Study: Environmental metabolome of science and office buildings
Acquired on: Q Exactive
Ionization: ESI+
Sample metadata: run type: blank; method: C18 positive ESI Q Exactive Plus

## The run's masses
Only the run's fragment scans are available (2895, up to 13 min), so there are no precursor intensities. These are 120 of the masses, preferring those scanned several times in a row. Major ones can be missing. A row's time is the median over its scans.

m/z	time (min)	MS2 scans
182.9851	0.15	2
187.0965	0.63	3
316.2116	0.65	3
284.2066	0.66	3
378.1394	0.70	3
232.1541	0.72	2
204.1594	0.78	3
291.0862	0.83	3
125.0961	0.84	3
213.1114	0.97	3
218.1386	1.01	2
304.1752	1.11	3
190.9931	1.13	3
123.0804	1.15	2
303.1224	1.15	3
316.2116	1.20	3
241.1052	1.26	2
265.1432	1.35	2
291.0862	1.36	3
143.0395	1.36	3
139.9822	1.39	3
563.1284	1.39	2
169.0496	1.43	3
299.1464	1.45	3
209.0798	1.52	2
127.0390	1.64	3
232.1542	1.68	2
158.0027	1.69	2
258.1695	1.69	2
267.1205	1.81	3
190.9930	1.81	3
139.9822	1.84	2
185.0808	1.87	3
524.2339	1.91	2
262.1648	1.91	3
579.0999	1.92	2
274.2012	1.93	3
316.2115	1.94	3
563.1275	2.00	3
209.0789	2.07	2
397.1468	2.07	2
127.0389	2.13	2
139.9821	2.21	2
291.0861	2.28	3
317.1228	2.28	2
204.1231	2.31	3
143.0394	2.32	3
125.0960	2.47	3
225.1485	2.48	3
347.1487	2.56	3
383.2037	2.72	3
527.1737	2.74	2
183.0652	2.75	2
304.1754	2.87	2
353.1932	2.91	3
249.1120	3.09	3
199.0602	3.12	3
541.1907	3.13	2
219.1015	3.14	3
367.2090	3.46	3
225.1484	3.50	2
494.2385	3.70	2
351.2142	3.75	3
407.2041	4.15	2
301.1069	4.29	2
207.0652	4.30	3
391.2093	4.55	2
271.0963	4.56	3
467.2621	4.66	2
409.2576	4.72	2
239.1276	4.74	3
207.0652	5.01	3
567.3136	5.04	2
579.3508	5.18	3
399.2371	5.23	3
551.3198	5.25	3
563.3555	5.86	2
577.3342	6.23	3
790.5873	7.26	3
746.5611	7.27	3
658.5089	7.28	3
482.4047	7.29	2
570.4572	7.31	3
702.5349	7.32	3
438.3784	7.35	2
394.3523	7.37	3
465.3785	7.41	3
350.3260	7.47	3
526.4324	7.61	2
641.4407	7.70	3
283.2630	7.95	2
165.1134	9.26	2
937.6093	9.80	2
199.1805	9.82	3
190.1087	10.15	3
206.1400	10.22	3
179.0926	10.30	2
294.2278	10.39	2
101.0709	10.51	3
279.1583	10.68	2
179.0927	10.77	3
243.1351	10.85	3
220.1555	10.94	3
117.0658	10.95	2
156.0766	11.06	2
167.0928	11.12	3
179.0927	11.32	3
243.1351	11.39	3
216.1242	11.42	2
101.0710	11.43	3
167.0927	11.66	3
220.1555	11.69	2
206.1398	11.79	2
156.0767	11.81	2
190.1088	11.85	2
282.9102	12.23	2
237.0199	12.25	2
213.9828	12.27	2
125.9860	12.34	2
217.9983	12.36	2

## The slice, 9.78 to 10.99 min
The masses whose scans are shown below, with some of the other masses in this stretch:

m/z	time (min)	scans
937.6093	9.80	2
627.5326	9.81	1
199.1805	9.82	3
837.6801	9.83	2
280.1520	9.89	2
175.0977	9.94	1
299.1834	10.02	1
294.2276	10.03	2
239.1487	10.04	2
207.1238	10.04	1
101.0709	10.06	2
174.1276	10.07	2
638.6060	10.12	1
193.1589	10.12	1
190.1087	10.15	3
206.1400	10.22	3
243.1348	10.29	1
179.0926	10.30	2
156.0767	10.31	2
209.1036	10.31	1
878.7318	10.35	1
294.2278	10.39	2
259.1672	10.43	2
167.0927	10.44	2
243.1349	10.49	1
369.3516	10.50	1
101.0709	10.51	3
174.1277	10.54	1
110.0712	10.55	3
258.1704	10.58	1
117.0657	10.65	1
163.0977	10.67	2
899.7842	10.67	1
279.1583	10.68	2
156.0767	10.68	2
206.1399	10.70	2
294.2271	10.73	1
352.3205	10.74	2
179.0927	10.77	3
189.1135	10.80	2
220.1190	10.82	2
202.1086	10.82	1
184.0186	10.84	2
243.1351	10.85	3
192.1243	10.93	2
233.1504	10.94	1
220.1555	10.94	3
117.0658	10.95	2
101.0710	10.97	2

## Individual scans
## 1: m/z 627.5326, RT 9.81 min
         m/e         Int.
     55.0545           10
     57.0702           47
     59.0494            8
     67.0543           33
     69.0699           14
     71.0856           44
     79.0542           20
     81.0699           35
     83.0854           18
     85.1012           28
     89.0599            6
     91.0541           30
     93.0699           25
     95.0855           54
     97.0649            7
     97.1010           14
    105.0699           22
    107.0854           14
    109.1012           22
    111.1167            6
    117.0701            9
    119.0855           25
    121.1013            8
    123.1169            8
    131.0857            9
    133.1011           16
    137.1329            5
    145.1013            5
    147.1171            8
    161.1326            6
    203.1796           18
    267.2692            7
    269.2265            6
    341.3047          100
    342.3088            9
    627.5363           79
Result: Best ion formula, uncertain: C41H71O4+.
Annotated peaks:
627.5363: precursor
341.3047: C21H41O3+
269.2265: C20H29+
203.1796: C15H23+
161.1326: C12H17+
147.1171: C11H15+
145.1013: C11H13+
137.1329: C10H17+
133.1011: C10H13+
131.0857: C10H11+
123.1169: C9H15+
119.0855: C9H11+
117.0701: C9H9+
111.1167: C8H15+
109.1012: C8H13+
107.0854: C8H11+
105.0699: C8H9+
97.1010: C7H13+
97.0649: C6H9O+
95.0855: C7H11+
93.0699: C7H9+
91.0541: C7H7+
85.1012: C6H13+
83.0854: C6H11+
81.0699: C6H9+
79.0542: C6H7+
71.0856: C5H11+
69.0699: C5H9+
67.0543: C5H7+
59.0494: C3H7O+
57.0702: C4H9+
55.0545: C4H7+

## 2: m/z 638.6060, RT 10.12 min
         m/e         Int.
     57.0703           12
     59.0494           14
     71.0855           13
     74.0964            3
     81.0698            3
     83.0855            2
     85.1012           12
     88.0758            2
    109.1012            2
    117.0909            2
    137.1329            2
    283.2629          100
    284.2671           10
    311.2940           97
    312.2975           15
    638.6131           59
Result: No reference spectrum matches. Ranked ion formulas (unconfirmed): C40H80NO4+, score 0.37. Low-mass fragments fit 85.1012 C6H13+, 71.0855 C5H11+, 59.0494 C3H7O+, 57.0703 C4H9+.

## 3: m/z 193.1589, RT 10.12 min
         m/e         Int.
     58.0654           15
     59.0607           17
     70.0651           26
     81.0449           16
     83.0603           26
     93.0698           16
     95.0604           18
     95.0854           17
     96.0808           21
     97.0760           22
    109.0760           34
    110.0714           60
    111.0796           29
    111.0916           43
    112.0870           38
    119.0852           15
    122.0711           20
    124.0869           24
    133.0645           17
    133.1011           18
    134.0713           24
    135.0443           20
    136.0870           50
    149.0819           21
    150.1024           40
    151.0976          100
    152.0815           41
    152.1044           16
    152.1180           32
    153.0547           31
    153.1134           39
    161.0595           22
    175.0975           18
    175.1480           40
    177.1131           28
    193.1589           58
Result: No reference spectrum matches. No formula scored well. Neutral losses: H2O to 175.1480. Low-mass fragments fit 152.1180 C8H14N3+, 150.1024 C8H12N3+, 136.0870 C7H10N3+, 133.1011 C10H13+, 124.0869 C6H10N3+, 122.0711 C6H8N3+, 119.0852 C9H11+, 95.0854 C7H11+, 93.0698 C7H9+.

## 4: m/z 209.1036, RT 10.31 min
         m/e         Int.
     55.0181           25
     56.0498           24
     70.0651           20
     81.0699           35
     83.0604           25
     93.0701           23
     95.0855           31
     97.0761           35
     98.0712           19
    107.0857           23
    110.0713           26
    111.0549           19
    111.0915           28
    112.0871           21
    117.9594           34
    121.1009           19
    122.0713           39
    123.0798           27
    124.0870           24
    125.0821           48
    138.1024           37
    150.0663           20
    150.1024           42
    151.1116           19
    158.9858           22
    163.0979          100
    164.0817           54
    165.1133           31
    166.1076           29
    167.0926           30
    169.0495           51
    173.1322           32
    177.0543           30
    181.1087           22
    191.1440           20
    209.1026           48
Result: Best ion formula, uncertain: C9H13N4O2+. This scan alone may not settle the call.
Annotated peaks:
209.1026: precursor
181.1087: C8H13N4O+ (CO lost)
167.0926: C7H11N4O+ (C2H2O lost)
165.1133: C8H13N4+ (CO2 lost)
164.0817: C8H10N3O+ (CH3NO lost)
163.0979: C8H11N4+ (CH2O2 lost)
150.1024: C8H12N3+ (CHNO2 lost)
150.0663: C7H8N3O+ (C2H5NO lost)
138.1024: C7H12N3+ (C2HNO2 lost)
125.0821: C5H9N4+ (C4H4O2 lost)
124.0870: C6H10N3+ (C3H3NO2 lost)
122.0713: C6H8N3+ (C3H5NO2 lost)
112.0871: C5H10N3+ (C4H3NO2 lost)
111.0915: C6H11N2+ (C3H2N2O2 lost)
111.0549: C5H7N2O+ (C4H6N2O lost)
110.0713: C5H8N3+ (C4H5NO2 lost)
98.0712: C4H8N3+
97.0761: C5H9N2+
95.0855: C7H11+
93.0701: C7H9+
83.0604: C4H7N2+
81.0699: C6H9+
70.0651: C4H8N+
56.0498: C3H6N+
55.0181: C3H3O+

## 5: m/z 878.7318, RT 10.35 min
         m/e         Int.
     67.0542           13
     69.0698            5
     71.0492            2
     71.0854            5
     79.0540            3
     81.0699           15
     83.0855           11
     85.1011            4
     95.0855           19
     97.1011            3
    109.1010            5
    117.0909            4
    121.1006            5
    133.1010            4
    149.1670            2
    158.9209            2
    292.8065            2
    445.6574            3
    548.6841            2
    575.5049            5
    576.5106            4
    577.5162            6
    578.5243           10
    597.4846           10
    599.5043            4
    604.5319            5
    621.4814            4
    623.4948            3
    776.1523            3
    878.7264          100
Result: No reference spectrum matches. No formula scored well. Low-mass fragments fit 133.1010 C10H13+, 117.0909 C6H13O2+, 109.1010 C8H13+, 97.1011 C7H13+, 95.0855 C7H11+, 85.1011 C6H13+, 83.0855 C6H11+, 81.0699 C6H9+, 79.0540 C6H7+, 71.0854 C5H11+, 71.0492 C4H7O+, 69.0698 C5H9+, 67.0542 C5H7+.

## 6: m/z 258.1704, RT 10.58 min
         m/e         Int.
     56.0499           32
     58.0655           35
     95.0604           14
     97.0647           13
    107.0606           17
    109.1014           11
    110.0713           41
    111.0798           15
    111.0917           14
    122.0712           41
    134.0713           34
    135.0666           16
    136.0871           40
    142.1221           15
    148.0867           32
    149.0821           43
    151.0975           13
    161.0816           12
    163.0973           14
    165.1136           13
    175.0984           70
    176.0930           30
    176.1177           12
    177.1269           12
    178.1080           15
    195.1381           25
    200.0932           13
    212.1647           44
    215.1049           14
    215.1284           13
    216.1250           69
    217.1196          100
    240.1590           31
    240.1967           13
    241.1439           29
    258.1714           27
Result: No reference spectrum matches. No formula scored well. Neutral losses: NH3 to 241.1439, H2O to 240.1590, CH2O2 to 212.1647. Low-mass fragments fit 165.1136 C8H13N4+, 163.0973 C8H11N4+, 151.0975 C7H11N4+, 149.0821 C7H9N4+, 148.0867 C8H10N3+, 142.1221 C8H16NO+, 136.0871 C7H10N3+, 135.0666 C6H7N4+, 134.0713 C7H8N3+, 122.0712 C6H8N3+, 111.0917 C6H11N2+, 110.0713 C5H8N3+, 109.1014 C8H13+, 107.0606 C6H7N2+, 97.0647 C6H9O+, 95.0604 C5H7N2+, 58.0655 C3H8N+, 56.0499 C3H6N+. Possible markers: 110.0713 (histidine immonium).

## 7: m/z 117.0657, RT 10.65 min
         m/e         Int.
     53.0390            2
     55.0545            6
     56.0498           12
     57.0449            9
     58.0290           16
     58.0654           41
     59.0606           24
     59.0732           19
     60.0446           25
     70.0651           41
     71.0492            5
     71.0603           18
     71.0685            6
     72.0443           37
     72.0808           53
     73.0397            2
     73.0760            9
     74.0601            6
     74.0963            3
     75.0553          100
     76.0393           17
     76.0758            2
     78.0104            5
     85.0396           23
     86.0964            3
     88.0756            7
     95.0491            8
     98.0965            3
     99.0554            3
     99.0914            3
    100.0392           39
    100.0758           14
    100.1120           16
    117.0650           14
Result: Likely formula C4H8N2O2 ([M+H]+, ion C4H9N2O2+).
Annotated peaks:
117.0650: precursor
100.0392: C4H6NO2+ (NH3 lost)
85.0396: C3H5N2O+ (CH4O lost)
76.0393: C2H6NO2+ (C2H3N lost)
75.0553: C2H7N2O+ (C2H2O lost)
74.0601: C3H8NO+ (HNCO lost)
73.0760: C3H9N2+ (CO2 lost)
72.0443: C3H6NO+ (CH3NO lost)
71.0603: C3H7N2+ (CH2O2 lost)
60.0446: C2H6NO+ (C2H3NO lost)
59.0606: C2H7N2+ (C2H2O2 lost)
58.0654: C3H8N+ (CHNO2 lost)
58.0290: C2H4NO+ (C2H5NO lost)
57.0449: C2H5N2+ (C2H4O2 lost)
56.0498: C3H6N+ (CH3NO2 lost)
Ranked candidates for C4H8N2O2 [M+H]+:
CC(=O)NNC(C)=O: 0.11
N-Acetylglycinamide, CC(=O)NCC(N)=O: 0.04
something else: 0.85

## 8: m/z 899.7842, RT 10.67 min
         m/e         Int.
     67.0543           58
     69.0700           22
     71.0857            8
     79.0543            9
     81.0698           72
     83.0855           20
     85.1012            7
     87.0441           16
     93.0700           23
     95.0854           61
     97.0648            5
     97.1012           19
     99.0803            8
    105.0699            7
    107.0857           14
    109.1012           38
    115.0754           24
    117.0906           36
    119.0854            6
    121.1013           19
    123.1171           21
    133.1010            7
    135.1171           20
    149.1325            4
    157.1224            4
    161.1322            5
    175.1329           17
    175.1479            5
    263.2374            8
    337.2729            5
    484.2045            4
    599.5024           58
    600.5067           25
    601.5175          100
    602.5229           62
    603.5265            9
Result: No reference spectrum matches. No formula scored well. Low-mass fragments fit 161.1322 C12H17+, 135.1171 C10H15+, 133.1010 C10H13+, 123.1171 C9H15+, 119.0854 C9H11+, 117.0906 C6H13O2+, 115.0754 C6H11O2+, 109.1012 C8H13+, 107.0857 C8H11+, 105.0699 C8H9+, 99.0803 C6H11O+, 97.1012 C7H13+, 97.0648 C6H9O+, 95.0854 C7H11+, 93.0700 C7H9+, 87.0441 C4H7O2+, 85.1012 C6H13+, 83.0855 C6H11+, 81.0698 C6H9+, 79.0543 C6H7+, 71.0857 C5H11+, 69.0700 C5H9+, 67.0543 C5H7+.

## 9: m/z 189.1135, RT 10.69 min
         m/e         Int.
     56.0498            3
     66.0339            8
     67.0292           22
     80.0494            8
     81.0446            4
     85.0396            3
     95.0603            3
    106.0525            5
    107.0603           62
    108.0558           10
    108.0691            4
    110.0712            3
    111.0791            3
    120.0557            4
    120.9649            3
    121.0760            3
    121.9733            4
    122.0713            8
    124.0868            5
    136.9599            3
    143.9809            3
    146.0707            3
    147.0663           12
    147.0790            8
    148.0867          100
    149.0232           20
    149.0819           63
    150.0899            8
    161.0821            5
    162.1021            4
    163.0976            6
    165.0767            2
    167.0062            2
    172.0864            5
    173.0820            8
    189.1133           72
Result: The ion is C10H13N4+.
Annotated peaks:
189.1133: precursor
173.0820: C9H9N4+ (CH4 lost)
172.0864: C10H10N3+ (NH3 lost)
163.0976: C8H11N4+ (C2H2 lost)
161.0821: C8H9N4+ (C2H4 lost)
149.0819: C7H9N4+ (C3H4 lost)
148.0867: C8H10N3+ (C2H3N lost)
147.0663: C7H7N4+ (C3H6 lost)
124.0868: C6H10N3+ (C4H3N lost)
122.0713: C6H8N3+ (C4H5N lost)
120.0557: C6H6N3+ (C4H7N lost)
108.0558: C5H6N3+ (C5H7N lost)
107.0603: C6H7N2+ (C4H6N2 lost)
81.0446: C4H5N2+
80.0494: C5H6N+
67.0292: C3H3N2+
66.0339: C4H4N+

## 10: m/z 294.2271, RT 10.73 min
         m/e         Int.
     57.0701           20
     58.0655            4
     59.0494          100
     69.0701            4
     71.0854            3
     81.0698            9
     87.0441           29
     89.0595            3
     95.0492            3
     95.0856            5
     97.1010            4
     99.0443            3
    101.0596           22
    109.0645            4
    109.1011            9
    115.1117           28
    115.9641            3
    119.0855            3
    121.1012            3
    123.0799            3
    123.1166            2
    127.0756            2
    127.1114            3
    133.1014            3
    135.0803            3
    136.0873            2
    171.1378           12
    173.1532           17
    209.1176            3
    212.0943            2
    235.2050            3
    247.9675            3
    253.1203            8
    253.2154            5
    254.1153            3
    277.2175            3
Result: Likely formula C14H28O5 ([M+NH4]+, ion C14H32NO5+).
Annotated peaks:
173.1532: C10H21O2+
115.1117: C7H15O+
109.1011: C8H13+
101.0596: C5H9O2+
97.1010: C7H13+
95.0856: C7H11+
87.0441: C4H7O2+
81.0698: C6H9+
69.0701: C5H9+
59.0494: C3H7O+
57.0701: C4H9+

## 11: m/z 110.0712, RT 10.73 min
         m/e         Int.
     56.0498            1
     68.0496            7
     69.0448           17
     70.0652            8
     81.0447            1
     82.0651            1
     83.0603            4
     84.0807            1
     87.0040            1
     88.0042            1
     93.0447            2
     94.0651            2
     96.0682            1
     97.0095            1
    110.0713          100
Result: The ion is C5H8N3+.
Annotated peaks:
110.0713: precursor
93.0447: C5H5N2+ (NH3 lost)
83.0603: C4H7N2+ (HCN lost)
81.0447: C4H5N2+ (CH3N lost)
70.0652: C4H8N+ (CN2 lost)
69.0448: C3H5N2+ (C2H3N lost)
68.0496: C4H6N+ (CH2N2 lost)
56.0498: C3H6N+ (C2H2N2 lost)

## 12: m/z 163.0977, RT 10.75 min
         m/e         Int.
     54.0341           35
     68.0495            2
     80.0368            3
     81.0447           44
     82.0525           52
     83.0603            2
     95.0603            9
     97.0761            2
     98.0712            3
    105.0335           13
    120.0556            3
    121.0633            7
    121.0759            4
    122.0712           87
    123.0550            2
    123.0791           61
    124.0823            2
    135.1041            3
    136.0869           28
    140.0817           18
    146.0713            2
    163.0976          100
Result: The ion is C8H11N4+.
Annotated peaks:
163.0976: precursor
136.0869: C7H10N3+ (HCN lost)
123.0791: C6H9N3+•
122.0712: C6H8N3+ (C2H3N lost)
121.0759: C7H9N2+ (CH2N2 lost)
95.0603: C5H7N2+ (C3H4N2 lost)
81.0447: C4H5N2+ (C4H6N2 lost)
54.0341: C3H4N+

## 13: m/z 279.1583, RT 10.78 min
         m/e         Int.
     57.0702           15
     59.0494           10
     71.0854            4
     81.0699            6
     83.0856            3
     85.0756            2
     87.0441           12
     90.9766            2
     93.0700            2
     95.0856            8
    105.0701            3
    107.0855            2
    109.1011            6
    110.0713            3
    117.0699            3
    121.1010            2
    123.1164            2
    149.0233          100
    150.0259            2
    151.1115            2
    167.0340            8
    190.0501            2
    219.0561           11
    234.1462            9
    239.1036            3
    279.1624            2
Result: Likely formula C16H22O4 ([M+H]+, ion C16H23O4+).
Annotated peaks:
167.0340: C8H7O4+
149.0233: C8H5O3+
109.1011: C8H13+
95.0856: C7H11+
87.0441: C4H7O2+
81.0699: C6H9+
59.0494: C3H7O+
57.0702: C4H9+
Ranked candidates for C16H22O4 [M+H]+:
Dibutyl phthalate, CCCCOC(=O)c1ccccc1C(=O)OCCCC: 0.16
2-[2-(2-acetyloxypropan-2-yl)phenyl]propan-2-yl acetate, CC(=O)OC(C)(C)c1ccccc1C(C)(C)OC(C)=O: 0.06
Diisobutyl phthalate, CC(C)COC(=O)c1ccccc1C(=O)OCC(C)C: 0.04
(6-acetyloxy-6-phenylhexyl) acetate, CC(=O)OCCCCCC(OC(C)=O)c1ccccc1: 0.04
2-[4-(2-acetyloxypropan-2-yl)phenyl]propan-2-yl acetate, CC(=O)OC(C)(C)c1ccc(C(C)(C)OC(C)=O)cc1: 0.03
something else: 0.67

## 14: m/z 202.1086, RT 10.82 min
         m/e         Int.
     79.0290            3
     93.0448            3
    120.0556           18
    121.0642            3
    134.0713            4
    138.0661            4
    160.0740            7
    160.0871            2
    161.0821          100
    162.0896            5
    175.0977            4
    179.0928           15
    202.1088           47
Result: The ion is C10H12N5+.
Annotated peaks:
202.1088: precursor
161.0821: C8H9N4+ (C2H3N lost)
120.0556: C6H6N3+ (C4H6N2 lost)

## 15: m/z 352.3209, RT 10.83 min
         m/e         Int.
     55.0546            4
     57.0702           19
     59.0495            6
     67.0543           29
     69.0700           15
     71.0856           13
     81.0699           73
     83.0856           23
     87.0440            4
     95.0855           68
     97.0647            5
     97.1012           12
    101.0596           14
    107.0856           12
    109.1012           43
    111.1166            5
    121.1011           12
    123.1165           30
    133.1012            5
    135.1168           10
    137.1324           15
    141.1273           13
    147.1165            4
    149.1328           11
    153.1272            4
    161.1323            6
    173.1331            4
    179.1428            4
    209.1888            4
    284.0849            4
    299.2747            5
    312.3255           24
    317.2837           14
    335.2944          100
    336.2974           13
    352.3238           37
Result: The ion is C22H42NO2+.
Annotated peaks:
352.3238: precursor
335.2944: C22H39O2+ (NH3 lost)
317.2837: C22H37O+ (H2O + NH3 lost)
173.1331: C13H17+
161.1323: C12H17+
153.1272: C10H17O+
149.1328: C11H17+
147.1165: C11H15+
141.1273: C9H17O+
137.1324: C10H17+
135.1168: C10H15+
133.1012: C10H13+
123.1165: C9H15+
111.1166: C8H15+
109.1012: C8H13+
107.0856: C8H11+
101.0596: C5H9O2+
97.1012: C7H13+
97.0647: C6H9O+
95.0855: C7H11+
87.0440: C4H7O2+
83.0856: C6H11+
81.0699: C6H9+
71.0856: C5H11+
69.0700: C5H9+
67.0543: C5H7+
59.0495: C3H7O+
57.0702: C4H9+
55.0546: C4H7+

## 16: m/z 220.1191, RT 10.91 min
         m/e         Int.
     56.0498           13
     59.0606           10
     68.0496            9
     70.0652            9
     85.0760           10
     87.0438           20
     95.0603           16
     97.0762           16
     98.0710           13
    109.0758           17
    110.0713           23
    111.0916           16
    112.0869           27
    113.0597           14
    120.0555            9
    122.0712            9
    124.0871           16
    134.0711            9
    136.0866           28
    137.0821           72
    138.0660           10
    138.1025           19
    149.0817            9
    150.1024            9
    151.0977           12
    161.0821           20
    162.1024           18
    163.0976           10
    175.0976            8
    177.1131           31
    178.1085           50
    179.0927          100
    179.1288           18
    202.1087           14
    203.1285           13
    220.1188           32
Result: Best ion formula, uncertain: C10H14N5O+.
Annotated peaks:
220.1188: precursor
202.1087: C10H12N5+ (H2O lost)
179.0927: C8H11N4O+ (C2H3N lost)
178.1085: C8H12N5+ (C2H2O lost)
175.0976: C9H11N4+ (CH3NO lost)
163.0976: C8H11N4+ (C2H3NO lost)
162.1024: C9H12N3+ (CH2N2O lost)
161.0821: C8H9N4+ (C2H5NO lost)
151.0977: C7H11N4+ (C3H3NO lost)
150.1024: C8H12N3+ (C2H2N2O lost)
149.0817: C7H9N4+ (C3H5NO lost)
138.1025: C7H12N3+ (C3H2N2O lost)
138.0660: C6H8N3O+ (C4H6N2 lost)
137.0821: C6H9N4+ (C4H5NO lost)
136.0866: C7H10N3+ (C3H4N2O lost)
134.0711: C7H8N3+ (C3H6N2O lost)
124.0871: C6H10N3+ (C4H4N2O lost)
122.0712: C6H8N3+ (C4H6N2O lost)
120.0555: C6H6N3+
112.0869: C5H10N3+
111.0916: C6H11N2+
110.0713: C5H8N3+
109.0758: C6H9N2+
98.0710: C4H8N3+
97.0762: C5H9N2+
95.0603: C5H7N2+
85.0760: C4H9N2+
70.0652: C4H8N+
68.0496: C4H6N+
59.0606: C2H7N2+
56.0498: C3H6N+

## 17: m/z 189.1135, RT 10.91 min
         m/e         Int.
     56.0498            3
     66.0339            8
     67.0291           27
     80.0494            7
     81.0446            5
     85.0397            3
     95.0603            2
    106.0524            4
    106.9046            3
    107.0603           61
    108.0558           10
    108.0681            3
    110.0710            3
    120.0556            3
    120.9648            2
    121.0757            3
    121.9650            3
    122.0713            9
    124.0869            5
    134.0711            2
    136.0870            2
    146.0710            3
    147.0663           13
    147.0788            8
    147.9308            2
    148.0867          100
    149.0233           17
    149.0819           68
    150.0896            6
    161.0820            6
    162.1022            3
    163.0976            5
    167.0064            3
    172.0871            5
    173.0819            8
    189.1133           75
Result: The ion is C10H13N4+.
Annotated peaks:
189.1133: precursor
173.0819: C9H9N4+ (CH4 lost)
172.0871: C10H10N3+ (NH3 lost)
163.0976: C8H11N4+ (C2H2 lost)
161.0820: C8H9N4+ (C2H4 lost)
149.0819: C7H9N4+ (C3H4 lost)
148.0867: C8H10N3+ (C2H3N lost)
147.0663: C7H7N4+ (C3H6 lost)
124.0869: C6H10N3+ (C4H3N lost)
122.0713: C6H8N3+ (C4H5N lost)
108.0558: C5H6N3+ (C5H7N lost)
107.0603: C6H7N2+ (C4H6N2 lost)
81.0446: C4H5N2+
80.0494: C5H6N+
67.0291: C3H3N2+
66.0339: C4H4N+

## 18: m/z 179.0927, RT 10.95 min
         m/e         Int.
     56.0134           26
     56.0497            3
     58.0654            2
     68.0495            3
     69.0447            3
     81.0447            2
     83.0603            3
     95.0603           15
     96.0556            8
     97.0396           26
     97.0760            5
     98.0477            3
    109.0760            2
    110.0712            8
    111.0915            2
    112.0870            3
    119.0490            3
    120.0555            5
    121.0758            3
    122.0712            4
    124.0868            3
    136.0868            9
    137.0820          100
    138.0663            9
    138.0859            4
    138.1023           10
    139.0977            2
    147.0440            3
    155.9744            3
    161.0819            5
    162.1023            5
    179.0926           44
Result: The ion is C8H11N4O+.
Annotated peaks:
179.0926: precursor
161.0819: C8H9N4+ (H2O lost)
138.0663: C6H8N3O+ (C2H3N lost)
137.0820: C6H9N4+ (C2H2O lost)
136.0868: C7H10N3+ (HNCO lost)
120.0555: C6H6N3+ (C2H5NO lost)
110.0712: C5H8N3+ (C3H3NO lost)
97.0760: C5H9N2+ (C3H2N2O lost)
97.0396: C4H5N2O+ (C4H6N2 lost)
96.0556: C4H6N3+ (C4H5NO lost)
95.0603: C5H7N2+ (C3H4N2O lost)
56.0134: C2H2NO+

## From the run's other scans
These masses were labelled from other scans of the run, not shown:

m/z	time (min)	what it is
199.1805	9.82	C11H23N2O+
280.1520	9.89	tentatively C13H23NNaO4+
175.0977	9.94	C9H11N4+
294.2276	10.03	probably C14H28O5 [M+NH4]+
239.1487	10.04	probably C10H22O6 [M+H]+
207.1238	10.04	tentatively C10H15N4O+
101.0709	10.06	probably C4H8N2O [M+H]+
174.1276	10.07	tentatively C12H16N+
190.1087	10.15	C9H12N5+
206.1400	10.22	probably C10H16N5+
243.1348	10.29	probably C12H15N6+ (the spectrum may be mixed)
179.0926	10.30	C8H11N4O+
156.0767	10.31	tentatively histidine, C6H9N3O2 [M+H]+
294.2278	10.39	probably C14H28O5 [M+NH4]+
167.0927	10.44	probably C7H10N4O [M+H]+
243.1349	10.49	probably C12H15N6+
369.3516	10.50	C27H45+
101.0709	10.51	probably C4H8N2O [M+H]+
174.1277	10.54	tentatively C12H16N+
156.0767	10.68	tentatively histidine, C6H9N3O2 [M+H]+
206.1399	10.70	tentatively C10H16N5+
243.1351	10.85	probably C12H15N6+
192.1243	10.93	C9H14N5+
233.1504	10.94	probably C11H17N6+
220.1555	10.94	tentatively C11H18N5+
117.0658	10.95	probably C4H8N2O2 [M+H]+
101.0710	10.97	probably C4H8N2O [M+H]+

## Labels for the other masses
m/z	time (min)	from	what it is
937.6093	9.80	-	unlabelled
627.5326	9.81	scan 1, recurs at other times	tentatively C41H71O4+ (perhaps background, or a peak's tail)
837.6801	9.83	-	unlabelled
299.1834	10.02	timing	probably [M+Na]+ of the molecule that gives 294.2276 (C14H28O5)
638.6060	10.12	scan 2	unlabelled
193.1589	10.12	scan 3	unlabelled
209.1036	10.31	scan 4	tentatively C9H13N4O2+
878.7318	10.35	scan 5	unlabelled
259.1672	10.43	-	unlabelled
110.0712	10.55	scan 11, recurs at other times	C5H8N3+ (perhaps background, or a peak's tail)
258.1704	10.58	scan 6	unlabelled
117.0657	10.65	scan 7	probably C4H8N2O2 [M+H]+
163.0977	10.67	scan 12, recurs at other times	C8H11N4+ (perhaps background, or a peak's tail)
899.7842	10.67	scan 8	unlabelled
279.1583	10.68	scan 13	probably C16H22O4 [M+H]+
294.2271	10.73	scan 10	probably C14H28O5 [M+NH4]+
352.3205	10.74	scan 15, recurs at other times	C22H42NO2+ (perhaps background, or a peak's tail)
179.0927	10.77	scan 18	C8H11N4O+
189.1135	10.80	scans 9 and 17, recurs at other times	C10H13N4+ (perhaps background, or a peak's tail)
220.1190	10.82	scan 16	tentatively C10H14N5O+
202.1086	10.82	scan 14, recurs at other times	C10H12N5+ (perhaps background, or a peak's tail)
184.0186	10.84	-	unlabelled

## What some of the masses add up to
- At 10.03 min, 2 masses probably come from one molecule, C14H28O5: 294.2276 [M+NH4]+ and 299.1834 [M+Na]+.